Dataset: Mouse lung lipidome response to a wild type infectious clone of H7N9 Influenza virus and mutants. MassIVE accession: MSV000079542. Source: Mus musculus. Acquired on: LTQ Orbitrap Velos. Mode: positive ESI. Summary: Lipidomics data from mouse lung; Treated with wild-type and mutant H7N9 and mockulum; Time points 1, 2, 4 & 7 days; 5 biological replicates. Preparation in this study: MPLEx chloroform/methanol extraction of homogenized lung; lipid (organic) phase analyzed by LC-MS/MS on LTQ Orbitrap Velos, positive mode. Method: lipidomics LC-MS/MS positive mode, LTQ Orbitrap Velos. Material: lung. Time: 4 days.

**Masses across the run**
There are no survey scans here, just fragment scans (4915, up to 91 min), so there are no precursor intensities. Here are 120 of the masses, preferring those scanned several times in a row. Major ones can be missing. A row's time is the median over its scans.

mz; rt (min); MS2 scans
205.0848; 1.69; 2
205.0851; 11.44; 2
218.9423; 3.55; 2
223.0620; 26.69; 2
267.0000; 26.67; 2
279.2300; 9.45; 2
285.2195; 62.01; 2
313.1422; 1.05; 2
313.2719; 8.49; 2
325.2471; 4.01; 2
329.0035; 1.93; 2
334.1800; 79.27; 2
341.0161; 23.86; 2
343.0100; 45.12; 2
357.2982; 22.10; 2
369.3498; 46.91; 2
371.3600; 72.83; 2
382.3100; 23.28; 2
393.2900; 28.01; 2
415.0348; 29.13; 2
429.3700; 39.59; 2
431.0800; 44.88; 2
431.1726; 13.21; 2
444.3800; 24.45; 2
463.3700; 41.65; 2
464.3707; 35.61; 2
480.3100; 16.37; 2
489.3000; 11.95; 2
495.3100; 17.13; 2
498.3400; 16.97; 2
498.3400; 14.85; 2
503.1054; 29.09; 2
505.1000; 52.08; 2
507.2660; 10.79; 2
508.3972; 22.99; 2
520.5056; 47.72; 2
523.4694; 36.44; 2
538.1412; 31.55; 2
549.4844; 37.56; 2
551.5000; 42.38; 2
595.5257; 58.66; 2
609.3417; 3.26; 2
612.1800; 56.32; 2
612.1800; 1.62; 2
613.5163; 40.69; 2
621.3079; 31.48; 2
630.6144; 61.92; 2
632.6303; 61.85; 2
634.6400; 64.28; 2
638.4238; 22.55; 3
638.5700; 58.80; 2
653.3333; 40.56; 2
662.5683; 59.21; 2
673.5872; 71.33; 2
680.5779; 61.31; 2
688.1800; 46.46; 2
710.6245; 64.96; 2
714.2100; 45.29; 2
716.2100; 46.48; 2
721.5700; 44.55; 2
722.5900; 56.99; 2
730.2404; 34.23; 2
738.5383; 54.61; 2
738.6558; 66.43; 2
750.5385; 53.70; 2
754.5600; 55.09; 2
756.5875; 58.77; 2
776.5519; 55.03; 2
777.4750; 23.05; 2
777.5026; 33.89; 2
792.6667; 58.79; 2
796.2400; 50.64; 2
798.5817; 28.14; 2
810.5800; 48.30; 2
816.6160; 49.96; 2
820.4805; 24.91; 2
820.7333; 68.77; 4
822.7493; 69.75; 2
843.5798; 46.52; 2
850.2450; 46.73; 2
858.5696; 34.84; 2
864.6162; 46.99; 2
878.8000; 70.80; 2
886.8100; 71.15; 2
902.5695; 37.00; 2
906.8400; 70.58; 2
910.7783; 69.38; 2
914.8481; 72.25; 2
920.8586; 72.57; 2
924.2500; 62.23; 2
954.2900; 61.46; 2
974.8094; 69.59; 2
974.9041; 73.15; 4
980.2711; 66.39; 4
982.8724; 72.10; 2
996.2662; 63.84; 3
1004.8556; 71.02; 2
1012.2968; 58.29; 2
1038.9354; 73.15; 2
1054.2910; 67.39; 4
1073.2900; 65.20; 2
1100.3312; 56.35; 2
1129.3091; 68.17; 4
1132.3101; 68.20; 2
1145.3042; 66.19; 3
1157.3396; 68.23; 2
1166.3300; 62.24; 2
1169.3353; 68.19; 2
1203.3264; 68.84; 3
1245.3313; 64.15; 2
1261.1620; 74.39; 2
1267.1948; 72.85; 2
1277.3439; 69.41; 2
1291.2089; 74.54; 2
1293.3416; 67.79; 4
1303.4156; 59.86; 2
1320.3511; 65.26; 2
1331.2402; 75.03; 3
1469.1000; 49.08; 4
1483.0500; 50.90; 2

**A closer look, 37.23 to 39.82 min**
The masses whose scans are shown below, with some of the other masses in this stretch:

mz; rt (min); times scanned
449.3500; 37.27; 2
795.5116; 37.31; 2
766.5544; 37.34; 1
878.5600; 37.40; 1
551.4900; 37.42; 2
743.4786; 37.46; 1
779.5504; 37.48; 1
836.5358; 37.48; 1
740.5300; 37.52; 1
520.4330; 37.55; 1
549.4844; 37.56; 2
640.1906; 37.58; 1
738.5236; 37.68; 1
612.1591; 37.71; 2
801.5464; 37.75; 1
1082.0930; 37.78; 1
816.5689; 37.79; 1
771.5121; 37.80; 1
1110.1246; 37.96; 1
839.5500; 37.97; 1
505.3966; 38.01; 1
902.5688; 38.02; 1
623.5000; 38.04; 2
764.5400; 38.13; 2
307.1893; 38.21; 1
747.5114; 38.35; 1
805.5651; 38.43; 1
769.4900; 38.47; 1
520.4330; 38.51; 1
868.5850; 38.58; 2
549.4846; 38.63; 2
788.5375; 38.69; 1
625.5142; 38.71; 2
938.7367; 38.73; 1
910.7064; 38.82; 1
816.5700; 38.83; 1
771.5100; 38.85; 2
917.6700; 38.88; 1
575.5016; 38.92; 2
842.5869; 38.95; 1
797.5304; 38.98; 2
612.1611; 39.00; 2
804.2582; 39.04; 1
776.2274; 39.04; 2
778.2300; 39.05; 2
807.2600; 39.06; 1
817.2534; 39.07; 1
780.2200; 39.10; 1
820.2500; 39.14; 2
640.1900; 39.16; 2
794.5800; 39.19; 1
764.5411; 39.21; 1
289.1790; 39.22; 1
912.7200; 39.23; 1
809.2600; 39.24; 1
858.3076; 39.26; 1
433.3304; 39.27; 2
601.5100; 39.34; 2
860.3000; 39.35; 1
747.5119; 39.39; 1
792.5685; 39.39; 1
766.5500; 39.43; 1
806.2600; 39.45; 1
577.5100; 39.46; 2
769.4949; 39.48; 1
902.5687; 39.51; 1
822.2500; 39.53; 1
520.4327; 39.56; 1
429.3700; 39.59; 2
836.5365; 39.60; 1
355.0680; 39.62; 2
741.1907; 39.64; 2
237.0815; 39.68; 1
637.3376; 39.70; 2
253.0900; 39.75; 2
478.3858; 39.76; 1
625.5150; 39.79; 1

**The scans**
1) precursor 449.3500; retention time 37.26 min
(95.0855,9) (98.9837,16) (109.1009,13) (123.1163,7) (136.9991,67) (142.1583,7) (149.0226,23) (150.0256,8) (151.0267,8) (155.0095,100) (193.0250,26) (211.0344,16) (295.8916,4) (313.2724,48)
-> Low-mass fragments fit 142.1583 C9H20N+, 123.1163 C9H15+, 109.1009 C8H13+, 95.0855 C7H11+.

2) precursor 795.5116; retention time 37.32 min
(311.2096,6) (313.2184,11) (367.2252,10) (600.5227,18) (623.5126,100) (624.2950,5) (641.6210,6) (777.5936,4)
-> Ion C44H76O10P+, likely [M+H-H2O]+ of C44H77O11P; structure open. A better scan would help confirm this.
Peak assignments: 367.2252 = C24H31O3+; 623.5126 = C38H72O4P+ (C6H4O6 lost)

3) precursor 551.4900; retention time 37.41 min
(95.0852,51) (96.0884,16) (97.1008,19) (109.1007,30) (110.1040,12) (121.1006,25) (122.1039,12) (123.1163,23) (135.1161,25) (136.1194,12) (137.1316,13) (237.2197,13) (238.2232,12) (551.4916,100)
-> Formula candidates: C37H63N2O+ 0.12. Low-mass fragments fit 137.1316 C10H17+, 135.1161 C10H15+, 123.1163 C9H15+, 121.1006 C9H13+, 109.1007 C8H13+, 97.1008 C7H13+, 95.0852 C7H11+.

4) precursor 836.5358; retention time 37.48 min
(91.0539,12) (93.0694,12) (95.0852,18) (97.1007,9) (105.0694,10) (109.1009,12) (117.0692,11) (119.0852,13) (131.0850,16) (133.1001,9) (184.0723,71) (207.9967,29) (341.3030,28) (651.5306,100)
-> PS 40:6, C46H78NO10P, [M+H]+; phosphatidylserine by its class-specific fragments.
Peak assignments: 91.0539 = C7H7+; 93.0694 = C7H9+; 95.0852 = C7H11+; 97.1007 = C7H13+; 105.0694 = C8H9+; 109.1009 = C8H13+; 117.0692 = C9H9+; 119.0852 = C9H11+; 131.0850 = C10H11+; 133.1001 = C10H13+; 341.3030 = C21H41O3+

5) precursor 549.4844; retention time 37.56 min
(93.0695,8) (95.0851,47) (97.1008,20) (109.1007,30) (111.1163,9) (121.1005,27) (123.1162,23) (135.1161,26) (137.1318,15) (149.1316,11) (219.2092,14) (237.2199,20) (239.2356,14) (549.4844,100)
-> The ion is C35H65O4+.
Peak assignments: 93.0695 = C7H9+; 95.0851 = C7H11+; 97.1008 = C7H13+; 109.1007 = C8H13+; 111.1163 = C8H15+; 121.1005 = C9H13+; 123.1162 = C9H15+; 135.1161 = C10H15+; 137.1318 = C10H17+; 149.1316 = C11H17+; 219.2092 = C16H27+; 237.2199 = C16H29O+; 239.2356 = C16H31O+; 549.4844 = precursor

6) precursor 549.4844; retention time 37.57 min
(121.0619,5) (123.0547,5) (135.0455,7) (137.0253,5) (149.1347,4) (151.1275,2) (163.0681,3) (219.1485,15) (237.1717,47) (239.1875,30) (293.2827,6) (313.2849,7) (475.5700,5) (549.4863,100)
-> The ion is C35H65O4+. A better scan would help confirm this.

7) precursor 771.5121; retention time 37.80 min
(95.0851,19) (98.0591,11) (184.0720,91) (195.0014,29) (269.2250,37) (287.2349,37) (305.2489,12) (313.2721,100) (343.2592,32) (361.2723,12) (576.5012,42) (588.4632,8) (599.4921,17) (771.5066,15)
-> Low-mass fragments fit 95.0851 C7H11+.

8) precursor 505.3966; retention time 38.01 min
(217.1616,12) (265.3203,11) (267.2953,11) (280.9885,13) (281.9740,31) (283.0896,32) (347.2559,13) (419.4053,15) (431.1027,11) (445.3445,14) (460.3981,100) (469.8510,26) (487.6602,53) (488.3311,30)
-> Tentative composition C30H53N2O4+. A better scan would help confirm this. Much of the strong signal is not assigned to this ion.

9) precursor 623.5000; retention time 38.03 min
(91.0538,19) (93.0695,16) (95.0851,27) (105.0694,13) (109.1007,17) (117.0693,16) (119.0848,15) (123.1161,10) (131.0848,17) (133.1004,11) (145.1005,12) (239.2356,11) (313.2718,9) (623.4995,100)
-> Ion C41H67O4+, likely [M+H-H2O]+ of C41H68O5; structure open.
Peak assignments: 91.0538 = C7H7+; 93.0695 = C7H9+; 95.0851 = C7H11+; 105.0694 = C8H9+; 109.1007 = C8H13+; 117.0693 = C9H9+; 119.0848 = C9H11+; 123.1161 = C9H15+; 131.0848 = C10H11+; 133.1004 = C10H13+; 145.1005 = C11H13+; 239.2356 = C16H31O+; 313.2718 = C19H37O3+; 623.4995 = precursor

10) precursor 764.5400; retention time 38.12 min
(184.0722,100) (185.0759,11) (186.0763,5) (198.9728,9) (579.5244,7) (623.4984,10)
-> Tentative composition C40H79NO10P+. A better scan would help confirm this.
Peak assignments: 184.0722 = C5H15NO4P+; 623.4984 = C34H72O7P+ (C6H7NO3 lost)

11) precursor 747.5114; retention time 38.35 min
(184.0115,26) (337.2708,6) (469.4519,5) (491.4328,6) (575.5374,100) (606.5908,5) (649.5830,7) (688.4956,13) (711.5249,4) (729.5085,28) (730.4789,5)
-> Tentative composition C40H76O10P+. Another ion of the same compound would help confirm this.
Peak assignments: 337.2708 = C21H37O3+; 575.5374 = C38H71O3+ (C2H5O7P lost)

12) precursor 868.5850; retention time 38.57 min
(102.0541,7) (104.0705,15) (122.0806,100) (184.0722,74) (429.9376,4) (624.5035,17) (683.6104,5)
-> Low-mass fragments fit 122.0806 C4H12NO3+, 104.0705 C4H10NO2+, 102.0541 C4H8NO2+.

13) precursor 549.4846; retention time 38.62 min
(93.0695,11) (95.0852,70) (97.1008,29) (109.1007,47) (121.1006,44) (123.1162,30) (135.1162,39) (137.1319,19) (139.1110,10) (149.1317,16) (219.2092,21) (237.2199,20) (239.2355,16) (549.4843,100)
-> The ion is C35H65O4+.
Peak assignments: 93.0695 = C7H9+; 95.0852 = C7H11+; 97.1008 = C7H13+; 109.1007 = C8H13+; 121.1006 = C9H13+; 123.1162 = C9H15+; 135.1162 = C10H15+; 137.1319 = C10H17+; 139.1110 = C9H15O+; 149.1317 = C11H17+; 219.2092 = C16H27+; 237.2199 = C16H29O+; 239.2355 = C16H31O+; 549.4843 = precursor

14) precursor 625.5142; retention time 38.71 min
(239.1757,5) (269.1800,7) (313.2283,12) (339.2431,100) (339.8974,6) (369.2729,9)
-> The ion is C41H69O4+. A better scan would help confirm this. Much of the strong signal is not assigned to this ion.

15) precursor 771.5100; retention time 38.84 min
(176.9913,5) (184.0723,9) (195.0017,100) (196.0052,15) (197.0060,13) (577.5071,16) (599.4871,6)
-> Tentative composition C40H77NaO10P+.
Peak assignments: 176.9913 = C3H7NaO5P+; 195.0017 = C3H9NaO6P+

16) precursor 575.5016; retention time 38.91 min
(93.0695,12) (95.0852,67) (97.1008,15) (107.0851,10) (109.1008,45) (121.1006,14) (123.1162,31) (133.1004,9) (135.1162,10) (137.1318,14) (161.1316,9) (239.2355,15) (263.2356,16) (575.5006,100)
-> Ion C37H67O4+, likely [M+H-H2O]+ of C37H68O5; structure open.
Peak assignments: 93.0695 = C7H9+; 95.0852 = C7H11+; 97.1008 = C7H13+; 107.0851 = C8H11+; 109.1008 = C8H13+; 121.1006 = C9H13+; 123.1162 = C9H15+; 133.1004 = C10H13+; 135.1162 = C10H15+; 137.1318 = C10H17+; 161.1316 = C12H17+; 239.2355 = C16H31O+; 263.2356 = C18H31O+; 575.5006 = precursor

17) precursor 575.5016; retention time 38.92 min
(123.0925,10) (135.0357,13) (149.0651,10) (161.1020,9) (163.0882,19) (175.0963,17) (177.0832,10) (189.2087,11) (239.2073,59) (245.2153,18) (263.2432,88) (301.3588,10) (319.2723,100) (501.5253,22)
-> The ion is C37H67O4+. A better scan would help confirm this. Much of the strong signal is not assigned to this ion.

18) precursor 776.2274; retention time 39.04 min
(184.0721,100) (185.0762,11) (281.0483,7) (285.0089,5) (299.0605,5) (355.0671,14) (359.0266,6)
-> Reads as siloxane background ion.

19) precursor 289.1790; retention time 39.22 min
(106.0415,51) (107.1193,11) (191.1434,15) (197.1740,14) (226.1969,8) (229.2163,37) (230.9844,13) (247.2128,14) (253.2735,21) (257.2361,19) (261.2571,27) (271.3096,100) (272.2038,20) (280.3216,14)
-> Tentative composition C18H25O3+. A better scan would help confirm this. Much of the strong signal is not assigned to this ion.

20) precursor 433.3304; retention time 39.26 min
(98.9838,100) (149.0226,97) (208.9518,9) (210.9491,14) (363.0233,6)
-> Tentative composition C27H45O4+. Much of the strong signal is not assigned to this ion.

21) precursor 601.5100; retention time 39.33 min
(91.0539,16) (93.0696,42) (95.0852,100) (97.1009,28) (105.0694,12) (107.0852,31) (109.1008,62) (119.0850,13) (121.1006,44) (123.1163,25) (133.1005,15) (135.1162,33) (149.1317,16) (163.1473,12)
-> Low-mass fragments fit 163.1473 C12H19+, 149.1317 C11H17+, 135.1162 C10H15+, 133.1005 C10H13+, 123.1163 C9H15+, 121.1006 C9H13+, 119.0850 C9H11+, 109.1008 C8H13+, 107.0852 C8H11+, 105.0694 C8H9+, 97.1009 C7H13+, 95.0852 C7H11+, 93.0696 C7H9+, 91.0539 C7H7+.

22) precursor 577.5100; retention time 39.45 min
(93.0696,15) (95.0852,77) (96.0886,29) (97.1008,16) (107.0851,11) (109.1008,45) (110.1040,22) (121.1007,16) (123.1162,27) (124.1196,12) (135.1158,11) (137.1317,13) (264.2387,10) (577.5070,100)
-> Low-mass fragments fit 137.1317 C10H17+, 135.1158 C10H15+, 123.1162 C9H15+, 121.1007 C9H13+, 109.1008 C8H13+, 107.0851 C8H11+, 97.1008 C7H13+, 95.0852 C7H11+, 93.0696 C7H9+.

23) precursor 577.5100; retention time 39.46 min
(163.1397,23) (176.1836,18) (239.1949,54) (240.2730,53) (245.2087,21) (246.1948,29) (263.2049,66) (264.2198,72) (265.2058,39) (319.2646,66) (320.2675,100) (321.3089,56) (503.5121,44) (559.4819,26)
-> Precursor loses C2H2O3 to 503.5121.

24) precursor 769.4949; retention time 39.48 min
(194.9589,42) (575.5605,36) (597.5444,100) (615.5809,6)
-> Tentative composition C40H75NaO10P+.

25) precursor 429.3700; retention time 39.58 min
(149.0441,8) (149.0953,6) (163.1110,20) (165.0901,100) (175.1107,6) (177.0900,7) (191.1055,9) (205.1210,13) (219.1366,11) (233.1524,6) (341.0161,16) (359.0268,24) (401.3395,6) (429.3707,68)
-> The ion is C29H49O2+. Class: Prenol lipids.
Peak assignments: 149.0953 = C10H13O+; 163.1110 = C11H15O+; 165.0901 = C10H13O2+; 175.1107 = C12H15O+; 177.0900 = C11H13O2+; 191.1055 = C12H15O2+; 205.1210 = C13H17O2+; 219.1366 = C14H19O2+; 233.1524 = C15H21O2+ (C14H28 lost); 401.3395 = C27H45O2+ (C2H4 lost); 429.3707 = precursor

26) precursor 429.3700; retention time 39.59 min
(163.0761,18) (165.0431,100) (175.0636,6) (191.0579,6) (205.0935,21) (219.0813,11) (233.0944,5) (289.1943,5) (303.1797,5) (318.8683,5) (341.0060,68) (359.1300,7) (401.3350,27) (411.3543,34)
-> Tentative composition C29H49O2+. Much of the strong signal is not assigned to this ion.

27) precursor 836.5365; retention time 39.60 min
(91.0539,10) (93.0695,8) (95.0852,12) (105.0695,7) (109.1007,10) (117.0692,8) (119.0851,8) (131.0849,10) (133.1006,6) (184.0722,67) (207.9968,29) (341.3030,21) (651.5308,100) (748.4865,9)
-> [M+H]+ of PS 40:6, C46H78NO10P (rule-based lipid annotation).
Peak assignments: 91.0539 = C7H7+; 93.0695 = C7H9+; 95.0852 = C7H11+; 105.0695 = C8H9+; 109.1007 = C8H13+; 117.0692 = C9H9+; 119.0851 = C9H11+; 131.0849 = C10H11+; 133.1006 = C10H13+; 341.3030 = C21H41O3+; 748.4865 = C42H71NO8P+ (C4H8O2 lost)

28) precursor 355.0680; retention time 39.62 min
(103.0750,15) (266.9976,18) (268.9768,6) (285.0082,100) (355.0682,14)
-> Reads as siloxane background ion.

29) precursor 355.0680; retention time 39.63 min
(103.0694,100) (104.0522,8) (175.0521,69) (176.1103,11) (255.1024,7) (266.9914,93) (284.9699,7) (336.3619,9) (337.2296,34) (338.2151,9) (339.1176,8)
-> Reads as siloxane background ion. A better scan would help confirm this.

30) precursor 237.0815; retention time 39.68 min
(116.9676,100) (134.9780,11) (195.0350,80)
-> Reads as inorganic or metal-containing ion.

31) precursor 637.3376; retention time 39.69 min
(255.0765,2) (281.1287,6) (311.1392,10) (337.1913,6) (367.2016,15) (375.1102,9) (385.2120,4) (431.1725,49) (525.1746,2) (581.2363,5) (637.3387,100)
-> Formula candidates: C34H55O7P2+ 0.40.

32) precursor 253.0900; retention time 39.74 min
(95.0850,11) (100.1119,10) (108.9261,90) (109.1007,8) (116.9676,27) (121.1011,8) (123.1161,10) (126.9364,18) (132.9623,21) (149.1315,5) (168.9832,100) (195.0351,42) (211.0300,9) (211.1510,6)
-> Low-mass fragments fit 149.1315 C11H17+, 123.1161 C9H15+, 121.1011 C9H13+, 109.1007 C8H13+, 95.0850 C7H11+.

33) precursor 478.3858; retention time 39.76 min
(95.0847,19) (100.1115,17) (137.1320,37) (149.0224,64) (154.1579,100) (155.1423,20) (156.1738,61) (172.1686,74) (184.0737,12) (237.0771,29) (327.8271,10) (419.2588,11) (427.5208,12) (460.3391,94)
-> Tentative composition C29H52NO4+. A better scan would help confirm this.
Peak assignments: 95.0847 = C7H11+; 100.1115 = C6H14N+; 137.1320 = C10H17+; 149.0224 = C8H5O3+; 154.1579 = C10H20N+; 155.1423 = C10H19O+; 156.1738 = C10H22N+; 172.1686 = C10H22NO+

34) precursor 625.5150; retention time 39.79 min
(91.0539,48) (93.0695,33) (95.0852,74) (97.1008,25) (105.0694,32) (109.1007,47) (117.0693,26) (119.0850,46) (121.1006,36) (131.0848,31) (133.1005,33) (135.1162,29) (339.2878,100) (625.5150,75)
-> Ion C41H69O4+, likely [M+H-H2O]+ of C41H70O5; structure open.
Peak assignments: 91.0539 = C7H7+; 93.0695 = C7H9+; 95.0852 = C7H11+; 97.1008 = C7H13+; 105.0694 = C8H9+; 109.1007 = C8H13+; 117.0693 = C9H9+; 119.0850 = C9H11+; 121.1006 = C9H13+; 131.0848 = C10H11+; 133.1005 = C10H13+; 135.1162 = C10H15+; 339.2878 = C21H39O3+; 625.5150 = precursor

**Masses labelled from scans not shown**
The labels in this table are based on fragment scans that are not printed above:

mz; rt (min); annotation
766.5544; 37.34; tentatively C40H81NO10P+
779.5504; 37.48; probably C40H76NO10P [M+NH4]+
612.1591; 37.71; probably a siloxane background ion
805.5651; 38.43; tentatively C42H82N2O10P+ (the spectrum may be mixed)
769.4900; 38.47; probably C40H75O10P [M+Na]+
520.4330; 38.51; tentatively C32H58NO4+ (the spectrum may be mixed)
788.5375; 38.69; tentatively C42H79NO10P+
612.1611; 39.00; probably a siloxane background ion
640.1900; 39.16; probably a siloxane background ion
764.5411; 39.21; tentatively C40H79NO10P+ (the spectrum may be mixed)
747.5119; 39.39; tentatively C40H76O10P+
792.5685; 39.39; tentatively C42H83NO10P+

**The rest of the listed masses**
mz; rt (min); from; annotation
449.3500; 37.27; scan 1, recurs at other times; unknown (perhaps background, or a peak's tail)
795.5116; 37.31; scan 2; probably C44H77O11P [M+H-H2O]+
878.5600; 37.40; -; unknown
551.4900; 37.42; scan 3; unknown
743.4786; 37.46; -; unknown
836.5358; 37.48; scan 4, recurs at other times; PS 40:6, C46H78NO10P [M+H]+ (perhaps background, or a peak's tail)
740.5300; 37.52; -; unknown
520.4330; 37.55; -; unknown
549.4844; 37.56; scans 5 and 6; C35H65O4+
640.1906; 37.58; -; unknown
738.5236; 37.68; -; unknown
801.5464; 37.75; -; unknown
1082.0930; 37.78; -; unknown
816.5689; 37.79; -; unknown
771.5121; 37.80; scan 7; unknown
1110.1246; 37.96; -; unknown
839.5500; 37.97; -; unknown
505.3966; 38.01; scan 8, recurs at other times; tentatively C30H53N2O4+ (the spectrum may be mixed) (perhaps background, or a peak's tail)
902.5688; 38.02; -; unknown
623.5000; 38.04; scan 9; probably C41H68O5 [M+H-H2O]+
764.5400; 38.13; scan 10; tentatively C40H79NO10P+
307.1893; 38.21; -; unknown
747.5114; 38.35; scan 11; tentatively C40H76O10P+
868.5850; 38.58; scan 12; unknown
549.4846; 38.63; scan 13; C35H65O4+
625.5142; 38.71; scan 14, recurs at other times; probably C41H69O4+ (the spectrum may be mixed) (perhaps background, or a peak's tail)
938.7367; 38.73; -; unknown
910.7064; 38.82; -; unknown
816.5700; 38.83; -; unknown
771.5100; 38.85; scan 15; tentatively C40H77NaO10P+
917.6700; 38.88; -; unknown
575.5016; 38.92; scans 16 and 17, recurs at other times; probably C37H68O5 [M+H-H2O]+ (perhaps background, or a peak's tail)
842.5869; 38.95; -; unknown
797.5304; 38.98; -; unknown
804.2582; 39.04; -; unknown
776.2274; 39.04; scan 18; probably a siloxane background ion
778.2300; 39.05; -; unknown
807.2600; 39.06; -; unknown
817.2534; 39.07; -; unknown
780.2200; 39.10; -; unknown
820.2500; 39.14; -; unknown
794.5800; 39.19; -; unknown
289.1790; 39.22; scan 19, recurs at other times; tentatively C18H25O3+ (the spectrum may be mixed) (perhaps background, or a peak's tail)
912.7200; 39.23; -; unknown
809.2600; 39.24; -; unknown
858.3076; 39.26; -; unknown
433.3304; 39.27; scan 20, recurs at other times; tentatively C27H45O4+ (the spectrum may be mixed) (perhaps background, or a peak's tail)
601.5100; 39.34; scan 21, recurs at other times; unknown (perhaps background, or a peak's tail)
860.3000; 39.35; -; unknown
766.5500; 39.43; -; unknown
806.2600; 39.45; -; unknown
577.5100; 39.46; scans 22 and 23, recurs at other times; unknown (perhaps background, or a peak's tail)
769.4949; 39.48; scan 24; tentatively C40H75NaO10P+
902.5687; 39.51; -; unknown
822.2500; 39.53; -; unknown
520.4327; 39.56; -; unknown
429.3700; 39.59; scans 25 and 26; C29H49O2+
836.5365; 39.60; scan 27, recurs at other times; PS 40:6, C46H78NO10P [M+H]+ (perhaps background, or a peak's tail)
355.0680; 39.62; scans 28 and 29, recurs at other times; probably a siloxane background ion (perhaps background, or a peak's tail)
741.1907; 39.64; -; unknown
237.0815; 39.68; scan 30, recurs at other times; probably an inorganic or metal-containing ion (perhaps background, or a peak's tail)
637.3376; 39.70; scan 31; unknown
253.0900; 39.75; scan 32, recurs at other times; unknown (perhaps background, or a peak's tail)
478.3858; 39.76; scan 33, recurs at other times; tentatively C29H52NO4+ (perhaps background, or a peak's tail)
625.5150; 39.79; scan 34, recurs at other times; probably C41H70O5 [M+H-H2O]+ (perhaps background, or a peak's tail)